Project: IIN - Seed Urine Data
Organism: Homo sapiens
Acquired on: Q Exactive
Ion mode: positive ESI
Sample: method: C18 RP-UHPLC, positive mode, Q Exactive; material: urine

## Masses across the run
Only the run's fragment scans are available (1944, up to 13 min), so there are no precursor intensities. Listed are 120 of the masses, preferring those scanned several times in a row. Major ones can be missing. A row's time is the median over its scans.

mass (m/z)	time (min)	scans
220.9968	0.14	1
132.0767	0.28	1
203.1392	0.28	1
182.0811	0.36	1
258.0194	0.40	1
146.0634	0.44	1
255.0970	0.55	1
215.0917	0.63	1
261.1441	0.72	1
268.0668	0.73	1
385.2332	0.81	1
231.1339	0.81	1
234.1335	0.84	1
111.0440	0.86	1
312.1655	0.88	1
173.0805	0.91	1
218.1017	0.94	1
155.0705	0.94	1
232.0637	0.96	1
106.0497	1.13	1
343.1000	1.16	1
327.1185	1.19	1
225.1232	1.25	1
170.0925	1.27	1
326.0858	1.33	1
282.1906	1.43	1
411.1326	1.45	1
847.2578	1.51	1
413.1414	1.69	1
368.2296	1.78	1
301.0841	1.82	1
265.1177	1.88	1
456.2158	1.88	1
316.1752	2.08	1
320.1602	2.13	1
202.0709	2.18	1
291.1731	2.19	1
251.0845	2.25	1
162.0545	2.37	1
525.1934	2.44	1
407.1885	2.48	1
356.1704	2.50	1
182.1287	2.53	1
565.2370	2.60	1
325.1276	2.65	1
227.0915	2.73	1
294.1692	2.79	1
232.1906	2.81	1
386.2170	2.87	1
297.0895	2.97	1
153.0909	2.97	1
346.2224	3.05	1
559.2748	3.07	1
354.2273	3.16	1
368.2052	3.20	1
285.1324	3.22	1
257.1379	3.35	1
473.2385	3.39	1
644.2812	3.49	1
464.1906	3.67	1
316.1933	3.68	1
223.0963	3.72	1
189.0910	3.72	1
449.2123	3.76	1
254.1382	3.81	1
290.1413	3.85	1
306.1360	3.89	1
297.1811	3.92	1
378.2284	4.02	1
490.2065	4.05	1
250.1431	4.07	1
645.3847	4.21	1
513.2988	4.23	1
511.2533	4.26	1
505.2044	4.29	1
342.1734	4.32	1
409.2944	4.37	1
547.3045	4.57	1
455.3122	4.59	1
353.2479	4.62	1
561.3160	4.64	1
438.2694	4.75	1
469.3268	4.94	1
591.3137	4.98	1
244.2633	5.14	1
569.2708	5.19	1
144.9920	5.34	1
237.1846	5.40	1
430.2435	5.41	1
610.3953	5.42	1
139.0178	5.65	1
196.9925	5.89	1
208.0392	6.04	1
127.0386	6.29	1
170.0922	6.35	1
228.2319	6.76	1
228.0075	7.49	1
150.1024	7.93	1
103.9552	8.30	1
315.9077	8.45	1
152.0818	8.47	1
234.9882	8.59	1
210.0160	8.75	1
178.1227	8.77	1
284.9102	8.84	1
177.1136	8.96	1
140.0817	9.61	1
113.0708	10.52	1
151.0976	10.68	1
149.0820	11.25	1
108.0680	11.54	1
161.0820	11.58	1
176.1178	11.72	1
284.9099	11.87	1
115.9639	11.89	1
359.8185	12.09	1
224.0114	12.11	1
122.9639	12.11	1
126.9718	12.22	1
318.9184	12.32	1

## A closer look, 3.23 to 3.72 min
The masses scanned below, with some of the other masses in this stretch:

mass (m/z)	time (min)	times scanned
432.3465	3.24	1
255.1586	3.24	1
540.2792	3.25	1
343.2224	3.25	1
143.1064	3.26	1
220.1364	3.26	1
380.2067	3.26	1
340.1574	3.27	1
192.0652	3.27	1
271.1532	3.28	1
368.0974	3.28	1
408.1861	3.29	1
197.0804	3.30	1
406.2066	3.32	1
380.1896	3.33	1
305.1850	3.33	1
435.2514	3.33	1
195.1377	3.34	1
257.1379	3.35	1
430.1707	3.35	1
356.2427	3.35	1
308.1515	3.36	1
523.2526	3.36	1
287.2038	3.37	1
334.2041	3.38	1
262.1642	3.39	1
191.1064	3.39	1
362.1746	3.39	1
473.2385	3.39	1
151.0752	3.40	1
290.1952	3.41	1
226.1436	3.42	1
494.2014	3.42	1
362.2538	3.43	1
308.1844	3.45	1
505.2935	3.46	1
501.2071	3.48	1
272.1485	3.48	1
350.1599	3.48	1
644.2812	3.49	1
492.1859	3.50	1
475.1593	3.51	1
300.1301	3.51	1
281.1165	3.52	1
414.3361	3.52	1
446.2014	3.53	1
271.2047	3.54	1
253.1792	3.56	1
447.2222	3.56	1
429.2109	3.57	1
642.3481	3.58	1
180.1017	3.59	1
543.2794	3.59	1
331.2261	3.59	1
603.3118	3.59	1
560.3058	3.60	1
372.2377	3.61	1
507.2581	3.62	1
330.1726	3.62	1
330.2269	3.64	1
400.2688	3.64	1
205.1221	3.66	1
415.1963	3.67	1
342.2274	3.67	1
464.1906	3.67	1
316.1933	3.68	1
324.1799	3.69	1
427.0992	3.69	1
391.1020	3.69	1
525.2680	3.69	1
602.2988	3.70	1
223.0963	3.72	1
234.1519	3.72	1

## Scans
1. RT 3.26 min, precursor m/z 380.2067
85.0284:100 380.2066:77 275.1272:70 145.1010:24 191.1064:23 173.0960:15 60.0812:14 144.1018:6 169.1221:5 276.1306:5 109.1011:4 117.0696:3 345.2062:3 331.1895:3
Likely formula C20H29NO6 ([M+H]+, ion C20H30NO6+). Likely class: Fatty Acyls.
Annotated peaks:
  380.2066 C20H30NO6+ (precursor)
  275.1272 C16H19O4+
  191.1064 C12H15O2+
  173.0960 C12H13O+
  169.1221 C10H17O2+
  145.1010 C11H13+
  144.1018 C7H14NO2+
  85.0284 C4H5O2+
  60.0812 C3H10N+
Ranked candidates for C20H29NO6 [M+H]+:
  CC(Cc1ccc(C(C)C(=O)O)cc1)C(=O)OC(CC(=O)[O-])C[N+](C)(C)C (in silico): 12%
  CC(Cc1ccc(C(C)C(=O)OC(CC(=O)[O-])C[N+](C)(C)C)cc1)C(=O)O (in silico): 6%
  none of these: 82%

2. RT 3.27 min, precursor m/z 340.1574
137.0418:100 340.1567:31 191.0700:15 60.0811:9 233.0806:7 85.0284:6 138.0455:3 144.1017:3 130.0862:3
Likely formula C17H26NO4S ([M]+, ion C17H26NO4S+).
Annotated peaks:
  340.1567 C17H26NO4S+ (precursor)
  233.0806 C13H13O4+
  191.0700 C11H11O3+
  137.0418 C8H9S+
  85.0284 C4H5O2+
  60.0811 C3H10N+
Ranked candidates for C17H26NO4S [M]+:
  CSC(CC(=O)OC(CC(=O)O)C[N+](C)(C)C)c1ccccc1 (in silico): 16%
  none of these: 84%

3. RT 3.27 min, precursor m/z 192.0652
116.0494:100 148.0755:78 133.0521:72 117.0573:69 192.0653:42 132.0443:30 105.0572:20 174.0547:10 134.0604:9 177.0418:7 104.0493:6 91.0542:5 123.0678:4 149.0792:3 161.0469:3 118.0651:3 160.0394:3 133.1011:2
Composition C10H10NO3+; not identified further. Likely class: Indoles and derivatives.
Annotated peaks:
  192.0653 C10H10NO3+ (precursor)
  174.0547 C10H8NO2+ (H2O lost)
  148.0755 C9H10NO+ (CO2 lost)
  134.0604 C8H8NO+ (C2H2O2 lost)
  133.0521 C8H7NO+•
  132.0443 C8H6NO+ (C2H4O2 lost)
  117.0573 C8H7N+•
  116.0494 C8H6N+ (C2H4O3 lost)
  105.0572 C7H7N+•
  104.0493 C7H6N+ (C3H4O3 lost)
  91.0542 C7H7+

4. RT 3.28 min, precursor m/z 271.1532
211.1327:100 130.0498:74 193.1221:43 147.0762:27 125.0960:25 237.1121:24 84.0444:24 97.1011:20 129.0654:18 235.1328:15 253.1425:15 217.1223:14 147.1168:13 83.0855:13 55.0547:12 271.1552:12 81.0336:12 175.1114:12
Composition C14H23O5+; not identified further. This ion alone may not settle the call.
Annotated peaks:
  271.1552 C14H23O5+ (precursor)
  253.1425 C14H21O4+ (H2O lost)
  237.1121 C13H17O4+
  235.1328 C14H19O3+ (2 H2O lost)
  217.1223 C14H17O2+ (3 H2O lost)
  211.1327 C12H19O3+ (C2H4O2 lost)
  193.1221 C12H17O2+ (C2H6O3 lost)
  175.1114 C12H15O+
  147.1168 C11H15+
  125.0960 C8H13O+
  97.1011 C7H13+
  83.0855 C6H11+
  81.0336 C5H5O+
  55.0547 C4H7+

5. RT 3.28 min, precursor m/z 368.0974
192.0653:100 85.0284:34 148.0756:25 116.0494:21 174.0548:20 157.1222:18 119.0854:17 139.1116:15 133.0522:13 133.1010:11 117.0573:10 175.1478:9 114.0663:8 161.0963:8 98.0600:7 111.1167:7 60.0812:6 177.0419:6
Composition C16H18NO9+; not identified further. Likely class: Organooxygen compounds.
Annotated peaks:
  192.0653 C10H10NO3+
  174.0548 C10H8NO2+
  161.0963 C11H13O+
  148.0756 C9H10NO+
  133.1010 C10H13+
  133.0522 C8H7NO+•
  119.0854 C9H11+
  117.0573 C8H7N+•
  116.0494 C8H6N+
  98.0600 C5H8NO+
  85.0284 C4H5O2+
  60.0812 C3H10N+

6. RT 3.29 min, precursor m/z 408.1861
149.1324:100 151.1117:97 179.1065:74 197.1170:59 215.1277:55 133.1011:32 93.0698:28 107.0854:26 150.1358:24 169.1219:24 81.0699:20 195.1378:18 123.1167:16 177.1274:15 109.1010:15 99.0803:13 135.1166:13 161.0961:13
Likely formula C17H26O10 ([M+NH4]+, ion C17H30NO10+).
Annotated peaks:
  215.1277 C11H19O4+
  197.1170 C11H17O3+
  195.1378 C12H19O2+
  179.1065 C11H15O2+
  177.1274 C12H17O+
  169.1219 C10H17O2+
  161.0961 C11H13O+
  151.1117 C10H15O+
  149.1324 C11H17+
  135.1166 C10H15+
  133.1011 C10H13+
  123.1167 C9H15+
  109.1010 C8H13+
  107.0854 C8H11+
  99.0803 C6H11O+
  93.0698 C7H9+
  81.0699 C6H9+

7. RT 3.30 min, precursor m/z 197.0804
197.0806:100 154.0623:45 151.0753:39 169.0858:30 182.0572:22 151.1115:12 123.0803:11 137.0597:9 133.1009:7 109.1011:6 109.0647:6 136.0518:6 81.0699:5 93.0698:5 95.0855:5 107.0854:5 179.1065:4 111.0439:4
Likely formula C10H12O4 ([M+H]+, ion C10H13O4+).
Annotated peaks:
  197.0806 C10H13O4+ (precursor)
  182.0572 C9H10O4+•
  169.0858 C9H13O3+ (CO lost)
  154.0623 C8H10O3+•
  151.0753 C9H11O2+ (CH2O2 lost)
  137.0597 C8H9O2+ (C2H4O2 lost)
  136.0518 C8H8O2+•
  123.0803 C8H11O+ (C2H2O3 lost)
  111.0439 C6H7O2+ (C4H6O2 lost)
  109.1011 C8H13+ (C2O4 lost)
  109.0647 C7H9O+ (C3H4O3 lost)
  107.0854 C8H11+ (C2H2O4 lost)
  95.0855 C7H11+
  93.0698 C7H9+
  81.0699 C6H9+
Ranked candidates for C10H12O4 [M+H]+:
  2,6-dimethoxy-3,5-dimethylcyclohexa-2,5-diene-1,4-dione, COC1=C(C)C(=O)C(C)=C(OC)C1=O: 7%
  Aurantiogliocladin, COC1=C(OC)C(=O)C(C)=C(C)C1=O: 5%
  4,5-dimethoxy-3,6-dimethylcyclohexa-3,5-diene-1,2-dione, COC1=C(C)C(=O)C(=O)C(C)=C1OC: 4%
  none of these: 84%

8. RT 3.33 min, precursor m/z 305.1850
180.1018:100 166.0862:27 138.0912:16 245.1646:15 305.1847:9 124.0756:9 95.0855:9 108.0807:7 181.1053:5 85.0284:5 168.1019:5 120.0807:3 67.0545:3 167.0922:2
Composition C17H25N2O3+; not identified further.
Annotated peaks:
  305.1847 C17H25N2O3+ (precursor)
  245.1646 C15H21N2O+ (C2H4O2 lost)
  180.1018 C10H14NO2+
  168.1019 C9H14NO2+
  166.0862 C9H12NO2+
  138.0912 C8H12NO+
  124.0756 C7H10NO+
  108.0807 C7H10N+
  95.0855 C7H11+
  85.0284 C4H5O2+

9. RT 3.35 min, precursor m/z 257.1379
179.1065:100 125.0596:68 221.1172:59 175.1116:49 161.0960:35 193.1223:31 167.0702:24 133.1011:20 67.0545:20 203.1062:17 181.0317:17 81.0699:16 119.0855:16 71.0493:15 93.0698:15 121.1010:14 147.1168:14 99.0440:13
Composition C13H21O5+; not identified further. Possibly formed in the source.
Annotated peaks:
  221.1172 C13H17O3+ (2 H2O lost)
  203.1062 C13H15O2+ (3 H2O lost)
  193.1223 C12H17O2+ (CH2O2 + H2O lost)
  179.1065 C11H15O2+ (C2H6O3 lost)
  175.1116 C12H15O+
  167.0702 C9H11O3+ (C4H10O2 lost)
  161.0960 C11H13O+
  147.1168 C11H15+
  133.1011 C10H13+
  125.0596 C7H9O2+
  121.1010 C9H13+
  119.0855 C9H11+
  99.0440 C5H7O2+
  93.0698 C7H9+
  81.0699 C6H9+
  71.0493 C4H7O+
  67.0545 C5H7+

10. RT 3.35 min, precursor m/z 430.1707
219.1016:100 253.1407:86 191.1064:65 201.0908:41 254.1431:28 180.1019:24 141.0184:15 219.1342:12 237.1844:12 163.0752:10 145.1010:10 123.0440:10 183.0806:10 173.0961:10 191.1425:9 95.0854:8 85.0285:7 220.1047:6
Ion formula probably C19H28NO10+. This scan alone may not settle the call.
Annotated peaks:
  237.1844 C15H25O2+
  219.1016 C13H15O3+
  201.0908 C13H13O2+
  191.1425 C13H19O+
  191.1064 C12H15O2+
  183.0806 C13H11O+
  180.1019 C10H14NO2+
  173.0961 C12H13O+
  163.0752 C10H11O2+
  145.1010 C11H13+
  141.0184 C6H5O4+
  123.0440 C7H7O2+
  95.0854 C7H11+
  85.0285 C4H5O2+

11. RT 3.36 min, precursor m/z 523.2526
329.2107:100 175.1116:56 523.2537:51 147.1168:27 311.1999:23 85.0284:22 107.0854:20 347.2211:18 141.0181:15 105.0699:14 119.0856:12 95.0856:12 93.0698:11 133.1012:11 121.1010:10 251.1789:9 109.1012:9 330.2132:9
Likely formula C27H38O10 ([M+H]+, ion C27H39O10+). Likely class: Steroids and steroid derivatives.
Annotated peaks:
  523.2537 C27H39O10+ (precursor)
  347.2211 C21H31O4+
  329.2107 C21H29O3+
  311.1999 C21H27O2+
  251.1789 C19H23+
  175.1116 C12H15O+
  147.1168 C11H15+
  141.0181 C6H5O4+
  133.1012 C10H13+
  121.1010 C9H13+
  119.0856 C9H11+
  109.1012 C8H13+
  107.0854 C8H11+
  105.0699 C8H9+
  95.0856 C7H11+
  93.0698 C7H9+
  85.0284 C4H5O2+

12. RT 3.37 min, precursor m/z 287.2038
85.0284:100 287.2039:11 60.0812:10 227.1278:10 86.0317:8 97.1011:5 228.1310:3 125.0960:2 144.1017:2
Ion formula probably C15H28NO4+. The selected precursor is its M+1 isotope peak.

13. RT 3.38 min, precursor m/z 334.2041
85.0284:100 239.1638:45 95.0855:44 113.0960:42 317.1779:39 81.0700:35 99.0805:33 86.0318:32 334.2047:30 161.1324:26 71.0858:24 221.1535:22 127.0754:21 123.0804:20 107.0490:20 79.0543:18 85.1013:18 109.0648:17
The ion is best explained as C16H32NO4S+.
Annotated peaks:
  334.2047 C16H32NO4S+ (precursor)
  317.1779 C16H29O4S+ (NH3 lost)
  239.1638 C14H23O3+
  221.1535 C14H21O2+
  161.1324 C12H17+
  127.0754 C7H11O2+
  123.0804 C8H11O+
  113.0960 C7H13O+
  109.0648 C7H9O+
  107.0490 C7H7O+
  99.0805 C6H11O+
  95.0855 C7H11+
  85.1013 C6H13+
  85.0284 C4H5O2+
  81.0700 C6H9+
  79.0543 C6H7+
  71.0858 C5H11+

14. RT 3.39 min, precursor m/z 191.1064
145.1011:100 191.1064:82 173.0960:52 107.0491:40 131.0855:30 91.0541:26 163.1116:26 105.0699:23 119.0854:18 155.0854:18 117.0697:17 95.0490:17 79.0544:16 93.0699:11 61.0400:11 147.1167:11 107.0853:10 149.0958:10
Composition C12H15O2+; not identified further.
Annotated peaks:
  191.1064 C12H15O2+ (precursor)
  173.0960 C12H13O+ (H2O lost)
  163.1116 C11H15O+ (CO lost)
  155.0854 C12H11+ (2 H2O lost)
  149.0958 C10H13O+ (C2H2O lost)
  147.1167 C11H15+ (CO2 lost)
  145.1011 C11H13+ (CH2O2 lost)
  131.0855 C10H11+ (C2H4O2 lost)
  119.0854 C9H11+ (C3H4O2 lost)
  117.0697 C9H9+ (C3H6O2 lost)
  107.0853 C8H11+ (C4H4O2 lost)
  107.0491 C7H7O+ (C5H8O lost)
  105.0699 C8H9+ (C4H6O2 lost)
  95.0490 C6H7O+ (C6H8O lost)
  93.0699 C7H9+ (C5H6O2 lost)
  91.0541 C7H7+
  79.0544 C6H7+

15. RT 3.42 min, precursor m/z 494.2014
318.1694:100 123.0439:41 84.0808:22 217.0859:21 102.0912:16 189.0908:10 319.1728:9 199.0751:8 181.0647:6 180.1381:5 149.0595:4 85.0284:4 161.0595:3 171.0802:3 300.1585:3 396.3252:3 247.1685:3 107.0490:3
Likely formula C24H31NO10 ([M+H]+, ion C24H32NO10+).
Annotated peaks:
  318.1694 C18H24NO4+
  217.0859 C13H13O3+
  199.0751 C13H11O2+
  189.0908 C12H13O2+
  181.0647 C13H9O+
  180.1381 C11H18NO+
  149.0595 C9H9O2+
  123.0439 C7H7O2+
  102.0912 C5H12NO+
  84.0808 C5H10N+

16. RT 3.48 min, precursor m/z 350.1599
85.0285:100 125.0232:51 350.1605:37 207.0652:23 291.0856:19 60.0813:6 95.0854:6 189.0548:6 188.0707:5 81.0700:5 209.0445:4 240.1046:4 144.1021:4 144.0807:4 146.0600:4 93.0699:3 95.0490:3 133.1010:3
Composition C18H24NO6+; not identified further.
Annotated peaks:
  350.1605 C18H24NO6+ (precursor)
  291.0856 C15H15O6+ (C3H9N lost)
  209.0445 C10H9O5+
  207.0652 C11H11O4+
  189.0548 C11H9O3+
  188.0707 C11H10NO2+
  125.0232 C6H5O3+
  95.0854 C7H11+
  85.0285 C4H5O2+
  81.0700 C6H9+
  60.0813 C3H10N+

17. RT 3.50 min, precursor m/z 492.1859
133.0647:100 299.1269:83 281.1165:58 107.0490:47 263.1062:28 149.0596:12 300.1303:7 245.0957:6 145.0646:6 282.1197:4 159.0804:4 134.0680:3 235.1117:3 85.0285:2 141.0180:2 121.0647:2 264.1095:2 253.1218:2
[M+NH4]+ of C24H26O10; a weak lead is Enterolactone 3''-glucuronide, O=C1OCC(Cc2cccc(OC3OC(C(=O)O)C(O)C(O)C3O)c2)C1Cc1cccc(O)c1 or something close to it. Likely class: Lignan glycosides.
Annotated peaks:
  299.1269 C18H19O4+
  281.1165 C18H17O3+
  263.1062 C18H15O2+
  245.0957 C18H13O+
  149.0596 C9H9O2+
  145.0646 C10H9O+
  133.0647 C9H9O+
  107.0490 C7H7O+
Ranked candidates for C24H26O10 [M+NH4]+:
  Enterolactone 3''-glucuronide, O=C1OCC(Cc2cccc(OC3OC(C(=O)O)C(O)C(O)C3O)c2)C1Cc1cccc(O)c1: 26%
  Enterolactone 3'-glucuronide, O=C1OCC(Cc2cccc(O)c2)C1Cc1cccc(OC2OC(C(=O)O)C(O)C(O)C2O)c1: 24%
  none of these: 50%

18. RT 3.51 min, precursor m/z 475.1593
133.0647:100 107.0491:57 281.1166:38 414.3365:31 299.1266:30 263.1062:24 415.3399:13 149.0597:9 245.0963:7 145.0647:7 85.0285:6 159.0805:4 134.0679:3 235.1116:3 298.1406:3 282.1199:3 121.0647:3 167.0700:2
Elutes with scan 17, and together they fit one molecule, C24H26O10, as [M+NH4]+ there and [M+H]+ here. The ion is then C24H27O10+.
Annotated peaks:
  299.1266 C18H19O4+
  281.1166 C18H17O3+
  263.1062 C18H15O2+
  245.0963 C18H13O+
  149.0597 C9H9O2+
  145.0647 C10H9O+
  133.0647 C9H9O+
  107.0491 C7H7O+
  85.0285 C4H5O2+
Ranked candidates for C24H26O10 [M+H]+:
  Enterolactone 3''-glucuronide, O=C1OCC(Cc2cccc(OC3OC(C(=O)O)C(O)C(O)C3O)c2)C1Cc1cccc(O)c1: 36%
  Enterolactone 3'-glucuronide, O=C1OCC(Cc2cccc(O)c2)C1Cc1cccc(OC2OC(C(=O)O)C(O)C(O)C2O)c1: 32%
  none of these: 32%

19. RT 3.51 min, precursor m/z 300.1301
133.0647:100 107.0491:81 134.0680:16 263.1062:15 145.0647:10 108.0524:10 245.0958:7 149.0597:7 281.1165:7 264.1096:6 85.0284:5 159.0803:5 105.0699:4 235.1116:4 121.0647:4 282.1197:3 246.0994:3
[M+H]+ of C18H18O4; probably Enterolactone, O=C1OCC(Cc2cccc(O)c2)C1Cc1cccc(O)c1 or a near isomer. The selected precursor is its M+1 isotope peak.

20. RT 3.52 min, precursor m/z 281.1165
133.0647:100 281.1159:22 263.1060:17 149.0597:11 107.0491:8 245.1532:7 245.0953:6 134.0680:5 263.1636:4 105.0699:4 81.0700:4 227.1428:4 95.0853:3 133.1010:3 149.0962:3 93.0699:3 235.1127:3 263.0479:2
Composition C18H17O3+; not identified further. Likely class: Furanoid lignans.
Annotated peaks:
  281.1159 C18H17O3+ (precursor)
  263.1060 C18H15O2+ (H2O lost)
  245.0953 C18H13O+ (2 H2O lost)
  149.0597 C9H9O2+
  133.0647 C9H9O+
  107.0491 C7H7O+
  105.0699 C8H9+

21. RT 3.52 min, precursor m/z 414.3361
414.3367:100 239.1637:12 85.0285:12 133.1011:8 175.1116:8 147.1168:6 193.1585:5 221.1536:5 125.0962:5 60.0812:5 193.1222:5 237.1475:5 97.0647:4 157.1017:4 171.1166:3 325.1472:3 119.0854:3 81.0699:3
Ion formula probably C27H44NO2+. This ion alone may not settle the call.
Annotated peaks:
  414.3367 C27H44NO2+ (precursor)
  221.1536 C14H21O2+
  193.1585 C13H21O+
  193.1222 C12H17O2+
  175.1116 C12H15O+
  171.1166 C13H15+
  157.1017 C12H13+
  147.1168 C11H15+
  133.1011 C10H13+
  125.0962 C8H13O+
  119.0854 C9H11+
  97.0647 C6H9O+
  85.0285 C4H5O2+
  81.0699 C6H9+
  60.0812 C3H10N+

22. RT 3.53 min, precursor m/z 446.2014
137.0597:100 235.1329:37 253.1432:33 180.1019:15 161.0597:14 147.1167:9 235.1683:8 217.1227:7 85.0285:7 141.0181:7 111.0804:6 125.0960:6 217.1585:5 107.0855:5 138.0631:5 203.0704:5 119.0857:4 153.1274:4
Likely formula C20H28O10 ([M+NH4]+, ion C20H32NO10+).
Annotated peaks:
  253.1432 C14H21O4+
  235.1683 C15H23O2+
  235.1329 C14H19O3+
  217.1585 C15H21O+
  217.1227 C14H17O2+
  203.0704 C12H11O3+
  180.1019 C10H14NO2+
  161.0597 C10H9O2+
  153.1274 C10H17O+
  147.1167 C11H15+
  141.0181 C6H5O4+
  137.0597 C8H9O2+
  125.0960 C8H13O+
  119.0857 C9H11+
  111.0804 C7H11O+
  107.0855 C8H11+
  85.0285 C4H5O2+

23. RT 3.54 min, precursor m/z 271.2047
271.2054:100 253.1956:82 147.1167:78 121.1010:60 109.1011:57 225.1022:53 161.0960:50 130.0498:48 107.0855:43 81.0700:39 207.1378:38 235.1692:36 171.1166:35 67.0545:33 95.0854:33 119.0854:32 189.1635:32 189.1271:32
Composition C19H27O+; not identified further. Possibly formed in the source.
Annotated peaks:
  271.2054 C19H27O+ (precursor)
  253.1956 C19H25+ (H2O lost)
  189.1635 C14H21+ (C5H6O lost)
  189.1271 C13H17O+ (C6H10 lost)
  171.1166 C13H15+
  161.0960 C11H13O+
  147.1167 C11H15+
  121.1010 C9H13+
  119.0854 C9H11+
  109.1011 C8H13+
  107.0855 C8H11+
  95.0854 C7H11+
  81.0700 C6H9+
  67.0545 C5H7+

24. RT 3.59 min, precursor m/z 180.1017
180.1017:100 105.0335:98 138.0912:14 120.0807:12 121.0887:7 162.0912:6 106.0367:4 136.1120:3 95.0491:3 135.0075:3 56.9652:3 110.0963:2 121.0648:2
Likely formula C10H13NO2 ([M+H]+, ion C10H14NO2+).
Annotated peaks:
  180.1017 C10H14NO2+ (precursor)
  162.0912 C10H12NO+ (H2O lost)
  138.0912 C8H12NO+ (C2H2O lost)
  120.0807 C8H10N+ (C2H4O2 lost)
  105.0335 C7H5O+ (C3H9NO lost)
Ranked candidates:
  Benzoylacetone, CC(=O)CC(=O)c1ccccc1 as [M+NH4]+: 6%
  N-(3-hydroxypropyl)benzamide, O=C(NCCCO)c1ccccc1 as [M+H]+: 5%
  N-(2-hydroxypropyl)benzamide, CC(O)CN=C(O)c1ccccc1 as [M+H]+: 3%
  none of these: 86%

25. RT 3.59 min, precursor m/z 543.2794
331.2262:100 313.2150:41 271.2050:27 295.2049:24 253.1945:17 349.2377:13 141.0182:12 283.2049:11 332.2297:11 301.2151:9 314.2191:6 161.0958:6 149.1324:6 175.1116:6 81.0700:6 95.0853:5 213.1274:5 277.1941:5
Likely formula C27H42O11 ([M+H]+, ion C27H43O11+). Likely class: Steroids and steroid derivatives.
Annotated peaks:
  349.2377 C21H33O4+
  331.2262 C21H31O3+
  313.2150 C21H29O2+
  301.2151 C20H29O2+
  295.2049 C21H27O+
  283.2049 C20H27O+
  277.1941 C21H25+
  271.2050 C19H27O+
  253.1945 C19H25+
  213.1274 C15H17O+
  175.1116 C12H15O+
  161.0958 C11H13O+
  149.1324 C11H17+
  141.0182 C6H5O4+
  95.0853 C7H11+
  81.0700 C6H9+
Ranked candidates for C27H42O11 [M+H]+:
  CC12CCC(OC3OC(C(=O)O)C(O)C(O)C3O)CC1CCC1C2C(=O)CC2(C)C1CCC2(O)C(O)CO: 16%
  Cortolone-3-glucuronide, CC12CC(OC3OC(C(=O)O)C(O)C(O)C3O)CCC1CCC1C2C(=O)CC2(C)C1CCC2(O)C(O)CO: 7%
  CC12CCC(O)CC1CCC1C2C(O)CC2(C)C1CCC2(O)C(=O)COC1OC(C(=O)O)C(O)C(O)C1O: 4%
  none of these: 73%

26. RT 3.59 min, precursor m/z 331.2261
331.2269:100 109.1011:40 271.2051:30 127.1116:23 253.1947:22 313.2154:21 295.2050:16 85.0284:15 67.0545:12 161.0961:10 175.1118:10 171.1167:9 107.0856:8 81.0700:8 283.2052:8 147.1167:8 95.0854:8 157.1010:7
Composition C21H31O3+; not identified further.
Annotated peaks:
  331.2269 C21H31O3+ (precursor)
  313.2154 C21H29O2+ (H2O lost)
  295.2050 C21H27O+ (2 H2O lost)
  283.2052 C20H27O+ (CH4O2 lost)
  271.2051 C19H27O+ (C2H4O2 lost)
  253.1947 C19H25+ (C2H6O3 lost)
  175.1118 C12H15O+
  171.1167 C13H15+
  161.0961 C11H13O+
  157.1010 C12H13+
  147.1167 C11H15+
  127.1116 C8H15O+
  109.1011 C8H13+
  107.0856 C8H11+
  95.0854 C7H11+
  85.0284 C4H5O2+
  81.0700 C6H9+
  67.0545 C5H7+

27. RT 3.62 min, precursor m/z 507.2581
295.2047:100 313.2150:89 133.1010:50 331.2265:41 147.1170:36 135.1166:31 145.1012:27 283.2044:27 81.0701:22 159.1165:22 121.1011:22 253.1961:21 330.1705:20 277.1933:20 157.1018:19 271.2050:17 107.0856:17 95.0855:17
Elutes with scan 25, and the two masses fit one molecule, C27H42O11, as [M+H]+ there and [M+H-2H2O]+ here. So this ion is probably C27H39O9+.
Annotated peaks:
  331.2265 C21H31O3+
  313.2150 C21H29O2+
  295.2047 C21H27O+
  283.2044 C20H27O+
  271.2050 C19H27O+
  253.1961 C19H25+
  159.1165 C12H15+
  157.1018 C12H13+
  147.1170 C11H15+
  145.1012 C11H13+
  135.1166 C10H15+
  133.1010 C10H13+
  121.1011 C9H13+
  107.0856 C8H11+
  95.0855 C7H11+
  81.0701 C6H9+

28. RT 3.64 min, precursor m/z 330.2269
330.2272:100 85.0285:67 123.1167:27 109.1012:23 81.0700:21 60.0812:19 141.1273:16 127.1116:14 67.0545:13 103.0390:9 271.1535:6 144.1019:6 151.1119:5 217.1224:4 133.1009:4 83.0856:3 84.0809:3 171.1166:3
Level 3: CAR 10:1;O | C17H31NO5 | [M+H]+. The places of the oxygens and of any double bond are not determined.
Annotated peaks:
  330.2272 C17H32NO5+ (precursor)
  271.1535 C14H23O5+ (C3H9N lost)
  217.1224 C14H17O2+
  171.1166 C13H15+
  151.1119 C10H15O+
  144.1019 C7H14NO2+
  141.1273 C9H17O+
  133.1009 C10H13+
  127.1116 C8H15O+
  123.1167 C9H15+
  109.1012 C8H13+
  103.0390 C4H7O3+
  85.0285 C4H5O2+
  84.0809 C5H10N+
  83.0856 C6H11+
  81.0700 C6H9+
  67.0545 C5H7+
  60.0812 C3H10N+

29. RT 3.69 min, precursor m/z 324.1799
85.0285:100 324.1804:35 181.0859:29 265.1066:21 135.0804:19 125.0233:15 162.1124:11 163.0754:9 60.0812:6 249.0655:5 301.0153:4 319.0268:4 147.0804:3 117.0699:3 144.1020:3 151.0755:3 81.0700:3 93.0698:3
Likely formula C17H25NO5 ([M+H]+, ion C17H26NO5+). Likely class: Fatty Acyls.
Annotated peaks:
  324.1804 C17H26NO5+ (precursor)
  265.1066 C14H17O5+ (C3H9N lost)
  181.0859 C10H13O3+
  163.0754 C10H11O2+
  162.1124 C7H16NO3+
  135.0804 C9H11O+
  125.0233 C6H5O3+
  85.0285 C4H5O2+
  60.0812 C3H10N+

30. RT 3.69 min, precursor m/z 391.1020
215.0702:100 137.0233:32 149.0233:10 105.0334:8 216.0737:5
Composition C19H19O9+; not identified further. Likely class: Organooxygen compounds.
Annotated peaks:
  215.0702 C13H11O3+
  149.0233 C8H5O3+
  137.0233 C7H5O3+
  105.0334 C7H5O+

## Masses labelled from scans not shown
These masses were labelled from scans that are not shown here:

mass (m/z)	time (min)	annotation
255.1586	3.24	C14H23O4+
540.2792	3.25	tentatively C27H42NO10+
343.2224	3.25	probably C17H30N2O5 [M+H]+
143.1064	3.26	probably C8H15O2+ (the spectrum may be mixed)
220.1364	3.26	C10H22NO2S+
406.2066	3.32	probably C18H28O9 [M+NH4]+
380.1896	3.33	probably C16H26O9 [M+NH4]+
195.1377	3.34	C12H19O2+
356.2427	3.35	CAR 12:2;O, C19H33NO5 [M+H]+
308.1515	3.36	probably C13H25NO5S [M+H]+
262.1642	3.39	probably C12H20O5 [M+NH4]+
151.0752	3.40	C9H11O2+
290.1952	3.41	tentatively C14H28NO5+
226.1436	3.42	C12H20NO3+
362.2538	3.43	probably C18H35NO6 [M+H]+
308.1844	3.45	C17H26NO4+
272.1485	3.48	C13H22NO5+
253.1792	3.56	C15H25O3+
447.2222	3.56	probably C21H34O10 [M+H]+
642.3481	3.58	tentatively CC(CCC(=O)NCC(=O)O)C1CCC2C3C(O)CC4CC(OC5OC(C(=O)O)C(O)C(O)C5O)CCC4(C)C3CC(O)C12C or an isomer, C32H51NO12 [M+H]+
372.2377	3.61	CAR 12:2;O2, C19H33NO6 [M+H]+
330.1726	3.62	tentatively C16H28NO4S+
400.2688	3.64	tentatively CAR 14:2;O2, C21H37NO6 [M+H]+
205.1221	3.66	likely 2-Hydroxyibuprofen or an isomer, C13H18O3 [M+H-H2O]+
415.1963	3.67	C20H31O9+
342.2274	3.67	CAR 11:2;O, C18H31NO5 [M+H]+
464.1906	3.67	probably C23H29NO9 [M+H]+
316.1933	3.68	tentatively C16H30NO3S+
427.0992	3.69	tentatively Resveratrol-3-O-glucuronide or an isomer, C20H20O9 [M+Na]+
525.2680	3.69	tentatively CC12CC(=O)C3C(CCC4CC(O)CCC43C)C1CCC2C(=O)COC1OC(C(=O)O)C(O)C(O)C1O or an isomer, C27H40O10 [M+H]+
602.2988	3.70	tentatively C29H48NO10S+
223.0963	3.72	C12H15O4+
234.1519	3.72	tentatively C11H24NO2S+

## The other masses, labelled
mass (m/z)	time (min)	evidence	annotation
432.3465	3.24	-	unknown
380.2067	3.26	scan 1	probably C20H29NO6 [M+H]+
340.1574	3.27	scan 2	probably C17H26NO4S [M]+
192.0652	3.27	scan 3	C10H10NO3+
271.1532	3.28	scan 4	probably C14H23O5+
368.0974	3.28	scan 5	C16H18NO9+
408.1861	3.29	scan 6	probably C17H26O10 [M+NH4]+
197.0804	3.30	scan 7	probably C10H12O4 [M+H]+
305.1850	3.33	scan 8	C17H25N2O3+
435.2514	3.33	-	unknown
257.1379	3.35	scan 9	C13H21O5+
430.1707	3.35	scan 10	tentatively C19H28NO10+
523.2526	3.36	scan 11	probably C27H38O10 [M+H]+
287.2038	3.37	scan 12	perhaps an isotope peak of C15H28NO4+
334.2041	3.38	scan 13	C16H32NO4S+
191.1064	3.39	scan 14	C12H15O2+
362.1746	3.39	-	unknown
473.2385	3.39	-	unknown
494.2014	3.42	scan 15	probably C24H31NO10 [M+H]+
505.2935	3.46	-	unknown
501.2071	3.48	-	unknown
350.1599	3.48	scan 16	C18H24NO6+
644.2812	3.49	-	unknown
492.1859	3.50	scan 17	tentatively Enterolactone 3''-glucuronide or an isomer, C24H26O10 [M+NH4]+
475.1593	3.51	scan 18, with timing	probably [M+H]+ of the molecule that gives 492.1859 (tentatively Enterolactone 3''-glucuronide or an isomer)
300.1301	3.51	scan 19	perhaps an isotope peak of C18H19O4+
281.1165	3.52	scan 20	C18H17O3+
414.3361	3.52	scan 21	tentatively C27H44NO2+
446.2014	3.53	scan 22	probably C20H28O10 [M+NH4]+
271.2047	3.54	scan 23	C19H27O+
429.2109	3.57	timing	probably [M+H-H2O]+ of the molecule that gives 447.2222 (C21H34O10)
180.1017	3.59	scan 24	probably C10H13NO2 [M+H]+
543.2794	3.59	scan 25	probably C27H42O11 [M+H]+
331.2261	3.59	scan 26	C21H31O3+
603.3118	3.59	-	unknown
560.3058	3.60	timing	probably [M+NH4]+ of the molecule that gives 543.2794 (C27H42O11)
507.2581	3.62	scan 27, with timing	probably [M+H-2H2O]+ of the molecule that gives 543.2794 (C27H42O11)
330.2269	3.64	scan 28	CAR 10:1;O, C17H31NO5 [M+H]+
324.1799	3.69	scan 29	probably C17H25NO5 [M+H]+
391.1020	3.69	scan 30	C19H19O9+

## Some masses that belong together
- At 3.50 min, 2 masses probably come from one molecule, tentatively Enterolactone 3''-glucuronide or an isomer (C24H26O10): 492.1859 [M+NH4]+ and 475.1593 [M+H]+.
- At 3.56 min, 2 masses probably come from one molecule, C21H34O10: 447.2222 [M+H]+ and 429.2109 [M+H-H2O]+.
- At 3.59 min, 3 masses probably come from one molecule, C27H42O11: 543.2794 [M+H]+, 560.3058 [M+NH4]+ and 507.2581 [M+H-2H2O]+.